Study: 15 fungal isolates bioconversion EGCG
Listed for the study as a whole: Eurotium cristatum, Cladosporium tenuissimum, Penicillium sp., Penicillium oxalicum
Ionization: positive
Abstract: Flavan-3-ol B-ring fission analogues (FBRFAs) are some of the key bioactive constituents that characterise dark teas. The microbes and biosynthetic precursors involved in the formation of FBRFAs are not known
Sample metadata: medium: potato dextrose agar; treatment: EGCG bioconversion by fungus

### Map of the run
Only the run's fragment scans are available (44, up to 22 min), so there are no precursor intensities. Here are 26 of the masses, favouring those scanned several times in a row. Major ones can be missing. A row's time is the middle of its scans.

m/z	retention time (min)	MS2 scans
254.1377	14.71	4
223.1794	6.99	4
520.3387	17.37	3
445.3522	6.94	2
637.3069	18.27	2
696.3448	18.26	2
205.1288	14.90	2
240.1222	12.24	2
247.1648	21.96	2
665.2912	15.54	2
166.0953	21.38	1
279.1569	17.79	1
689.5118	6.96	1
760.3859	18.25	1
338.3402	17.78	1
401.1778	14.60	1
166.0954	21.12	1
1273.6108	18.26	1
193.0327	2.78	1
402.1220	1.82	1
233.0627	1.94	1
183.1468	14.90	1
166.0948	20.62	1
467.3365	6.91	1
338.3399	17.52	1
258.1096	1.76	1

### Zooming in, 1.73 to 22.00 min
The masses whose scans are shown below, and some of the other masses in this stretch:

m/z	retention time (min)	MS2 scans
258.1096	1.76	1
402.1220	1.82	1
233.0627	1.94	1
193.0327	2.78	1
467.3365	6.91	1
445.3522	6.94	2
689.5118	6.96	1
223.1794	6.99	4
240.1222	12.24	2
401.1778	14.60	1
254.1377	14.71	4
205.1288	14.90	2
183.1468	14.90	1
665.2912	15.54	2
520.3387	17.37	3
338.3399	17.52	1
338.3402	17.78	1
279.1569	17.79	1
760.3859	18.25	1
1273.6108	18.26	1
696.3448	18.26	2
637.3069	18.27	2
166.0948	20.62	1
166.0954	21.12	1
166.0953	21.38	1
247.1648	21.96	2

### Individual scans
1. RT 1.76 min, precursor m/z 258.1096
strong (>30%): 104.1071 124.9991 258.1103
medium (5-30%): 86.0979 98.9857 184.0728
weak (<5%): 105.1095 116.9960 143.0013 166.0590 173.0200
Neutral formula C8H20NO6P ([M+H]+); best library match Glycero-3-phosphocholine, SMILES C[N+](C)(C)CCOP(=O)([O-])OCC(O)CO. The spectrum does not separate it from LPE O-3:0 (CCCOCC(O)COP(=O)(O)OCCN). Class: Glycerophospholipids.
Peak assignments: m/z 86.0979 C5H12N+; m/z 98.9857 H4O4P+; m/z 104.1071 C5H14NO+; m/z 124.9991 C2H6O4P+; m/z 184.0728 C5H15NO4P+ (C3H6O2 lost); m/z 258.1103 precursor

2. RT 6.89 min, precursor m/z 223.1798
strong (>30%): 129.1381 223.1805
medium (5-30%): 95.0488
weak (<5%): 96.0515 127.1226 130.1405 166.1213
Ion C13H23N2O+, likely [M+H]+ of C13H22N2O; structure open.
Peak assignments: m/z 95.0488 C6H7O+; m/z 127.1226 C7H15N2+ (C6H8O lost); m/z 129.1381 C7H17N2+ (C6H6O lost); m/z 166.1213 C10H16NO+ (C3H7N lost); m/z 223.1805 precursor
Chance of each structure for C13H22N2O [M+H]+: Nigragillin, CC=CC=CC(=O)N1CC(C)N(C)CC1C: 0.34; none of these: 0.66

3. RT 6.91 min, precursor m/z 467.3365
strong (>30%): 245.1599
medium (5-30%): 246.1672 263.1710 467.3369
Elutes with scan 2, and the two masses fit one molecule, C13H22N2O, as [M+H]+ there and [2M+Na]+ here. The ion is then C26H44N4NaO2+.

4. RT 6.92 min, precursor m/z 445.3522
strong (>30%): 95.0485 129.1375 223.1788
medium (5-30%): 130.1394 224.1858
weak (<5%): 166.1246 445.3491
Elutes with scan 2, and the two masses fit one molecule, C13H22N2O, as [M+H]+ there and [2M+H]+ here. That would make the ion C26H45N4O2+.
Peak assignments: m/z 95.0485 C6H7O+; m/z 129.1375 C7H17N2+; m/z 166.1246 C10H16NO+; m/z 223.1788 C13H23N2O+; m/z 445.3491 precursor

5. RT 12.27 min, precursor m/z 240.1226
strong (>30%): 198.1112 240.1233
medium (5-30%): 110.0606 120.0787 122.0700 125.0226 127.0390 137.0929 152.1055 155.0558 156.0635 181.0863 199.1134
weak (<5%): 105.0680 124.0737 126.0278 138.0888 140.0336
[M+H]+, C12H17NO4, COc1cc(C(NC(C)=O)C(C)C)oc(=O)c1, N-[1-(4-methoxy-6-oxopyran-2-yl)-2-methylpropyl]acetamide [level 2].
Peak assignments: m/z 110.0606 C6H8NO+; m/z 125.0226 C6H5O3+ (piece *c1cc(OC)cc(=O)o1); m/z 127.0390 C6H7O3+ (piece *c1cc(OC)cc(=O)o1); m/z 152.1055 C9H14NO+ (C3H4O3 lost); m/z 181.0863 C10H13O3+ (piece *C(c1cc(OC)cc(=O)o1)C(C)C); m/z 198.1112 C10H16NO3+ (C2H2O lost); m/z 240.1233 precursor

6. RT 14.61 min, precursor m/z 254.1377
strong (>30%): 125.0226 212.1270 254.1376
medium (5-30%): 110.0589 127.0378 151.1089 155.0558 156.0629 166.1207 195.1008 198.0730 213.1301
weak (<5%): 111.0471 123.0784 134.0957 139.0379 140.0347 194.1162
[M+H]+ of N-[1-(4-methoxy-6-oxopyran-2-yl)-2-methylbutyl]acetamide (C13H19NO4); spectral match. c1(C(NC(C)=O)C(C)CC)cc(OC)cc(=O)o1.
Peak assignments: m/z 110.0589 C6H8NO+; m/z 125.0226 C6H5O3+ (piece *c1cc(OC)cc(=O)o1); m/z 127.0378 C6H7O3+ (piece *c1cc(OC)cc(=O)o1); m/z 134.0957 C9H12N+; m/z 139.0379 C7H7O3+; m/z 194.1162 C11H16NO2+ (C2H4O2 lost); m/z 195.1008 C11H15O3+ (piece *C(c1cc(OC)cc(=O)o1)C(C)CC); m/z 212.1270 C11H18NO3+ (C2H2O lost); m/z 254.1376 precursor

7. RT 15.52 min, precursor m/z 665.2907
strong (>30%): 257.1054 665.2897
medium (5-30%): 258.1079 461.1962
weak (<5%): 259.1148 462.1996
Tentative composition C40H37N6O4+.
Chance of each structure for C40H36N6O4 [M+H]+: Asperazine, O=C1NC(Cc2c[nH]c3c(C45CC6C(=O)NC(Cc7ccccc7)C(=O)N6C4Nc4ccccc45)cccc23)C(=O)NC1Cc1ccccc1: 0.16; Luchunazine D, O=C1NC(Cc2c(-c3cccc4c(CC5NC(=O)C(Cc6ccccc6)NC5=O)c[nH]c34)[nH]c3ccccc23)C(=O)NC1Cc1ccccc1: 0.14; O=C1NC(Cc2c[nH]c3c(-n4cc(CC5NC(=O)C(Cc6ccccc6)NC5=O)c5ccccc54)cccc23)C(=O)NC1Cc1ccccc1 (in silico): 0.03; none of these: 0.67

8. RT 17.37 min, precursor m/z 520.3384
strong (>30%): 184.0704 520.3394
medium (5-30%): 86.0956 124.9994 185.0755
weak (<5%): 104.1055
Tentative composition C26H51NO7P+. A better scan would help confirm this.

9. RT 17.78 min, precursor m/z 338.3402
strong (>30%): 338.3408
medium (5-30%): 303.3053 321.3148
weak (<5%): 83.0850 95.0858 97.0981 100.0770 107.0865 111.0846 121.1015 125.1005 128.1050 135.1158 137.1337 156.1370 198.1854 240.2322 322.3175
Ion C22H44NO+, likely [M+H]+ of C22H43NO; structure open.
Peak assignments: m/z 83.0850 C6H11+; m/z 95.0858 C7H11+; m/z 100.0770 C5H10NO+; m/z 107.0865 C8H11+; m/z 121.1015 C9H13+; m/z 135.1158 C10H15+; m/z 137.1337 C10H17+; m/z 156.1370 C9H18NO+; m/z 198.1854 C12H24NO+; m/z 240.2322 C15H30NO+ (C7H14 lost); m/z 303.3053 C22H39+ (H2O + NH3 lost); m/z 321.3148 C22H41O+ (NH3 lost); m/z 338.3408 precursor

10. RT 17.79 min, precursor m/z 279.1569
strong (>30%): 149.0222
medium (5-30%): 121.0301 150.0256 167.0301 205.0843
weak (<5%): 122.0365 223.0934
[M+H]+ of C16H22O4; a weak lead is Dibutyl phthalate, CCCCOC(=O)c1ccccc1C(=O)OCCCC or something close to it. Likely class: Benzene and substituted derivatives.
Peak assignments: m/z 121.0301 C7H5O2+; m/z 149.0222 C8H5O3+; m/z 205.0843 C12H13O3+ (C4H10O lost)

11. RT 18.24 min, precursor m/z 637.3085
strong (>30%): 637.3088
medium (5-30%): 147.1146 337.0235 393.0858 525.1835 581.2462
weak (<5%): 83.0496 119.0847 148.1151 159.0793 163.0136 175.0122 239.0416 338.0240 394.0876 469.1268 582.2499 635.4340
Ion C33H51O8P2+, likely [M+H]+ of C33H50O8P2; structure open.
Peak assignments: m/z 83.0496 C5H7O+; m/z 119.0847 C9H11+; m/z 159.0793 C11H11O+; m/z 393.0858 C15H23O8P2+; m/z 525.1835 C25H35O8P2+; m/z 581.2462 C29H43O8P2+ (C4H8 lost); m/z 637.3088 precursor
Chance of each structure for C33H50O8P2 [M+H]+: CC(C)(C)c1ccc(OP2(=O)OCC3(CO2)COP(=O)(Oc2ccc(C(C)(C)C)cc2C(C)(C)C)OC3)c(C(C)(C)C)c1: 0.48; none of these: 0.52

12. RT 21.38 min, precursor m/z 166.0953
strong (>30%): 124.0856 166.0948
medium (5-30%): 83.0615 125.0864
Ion C8H12N3O+, likely [M+H]+ of C8H11N3O; structure open.
Peak assignments: m/z 83.0615 C4H7N2+ (C4H5NO lost); m/z 124.0856 C6H10N3+ (C2H2O lost)

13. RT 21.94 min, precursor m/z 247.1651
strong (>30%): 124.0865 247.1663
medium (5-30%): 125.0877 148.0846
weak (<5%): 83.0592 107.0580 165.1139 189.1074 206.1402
Tentative composition C12H19N6+.
Peak assignments: m/z 124.0865 C6H10N3+; m/z 165.1139 C8H13N4+ (C4H6N2 lost); m/z 247.1663 precursor

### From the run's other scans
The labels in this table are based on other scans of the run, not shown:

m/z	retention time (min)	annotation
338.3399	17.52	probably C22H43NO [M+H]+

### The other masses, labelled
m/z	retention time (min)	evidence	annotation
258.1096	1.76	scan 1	putatively Glycero-3-phosphocholine or an isomer, C8H20NO6P [M+H]+
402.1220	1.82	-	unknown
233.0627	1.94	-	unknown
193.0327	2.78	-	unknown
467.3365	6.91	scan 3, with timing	probably [2M+Na]+ of the molecule that gives 223.1794 (C13H22N2O)
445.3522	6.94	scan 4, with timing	probably [2M+H]+ of the molecule that gives 223.1794 (C13H22N2O)
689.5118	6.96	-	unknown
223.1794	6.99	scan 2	probably C13H22N2O [M+H]+
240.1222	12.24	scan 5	putatively N-[1-(4-methoxy-6-oxopyran-2-yl)-2-methylpropyl]acetamide, C12H17NO4 [M+H]+
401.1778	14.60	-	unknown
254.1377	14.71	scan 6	putatively N-[1-(4-methoxy-6-oxopyran-2-yl)-2-methylbutyl]acetamide, C13H19NO4 [M+H]+
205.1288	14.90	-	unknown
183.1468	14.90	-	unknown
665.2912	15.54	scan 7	tentatively C40H37N6O4+
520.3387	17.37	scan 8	tentatively C26H51NO7P+
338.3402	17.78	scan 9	probably C22H43NO [M+H]+
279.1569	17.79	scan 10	tentatively Dibutyl phthalate or an isomer, C16H22O4 [M+H]+, usually a lab contaminant
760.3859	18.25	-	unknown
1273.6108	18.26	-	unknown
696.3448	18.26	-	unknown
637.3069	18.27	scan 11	probably C33H50O8P2 [M+H]+
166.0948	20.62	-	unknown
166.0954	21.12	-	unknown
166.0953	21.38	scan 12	probably C8H11N3O [M+H]+
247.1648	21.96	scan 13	tentatively C12H19N6+

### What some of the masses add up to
- At 6.99 min, 3 masses probably come from one molecule, C13H22N2O: 223.1794 [M+H]+, 445.3522 [2M+H]+ and 467.3365 [2M+Na]+.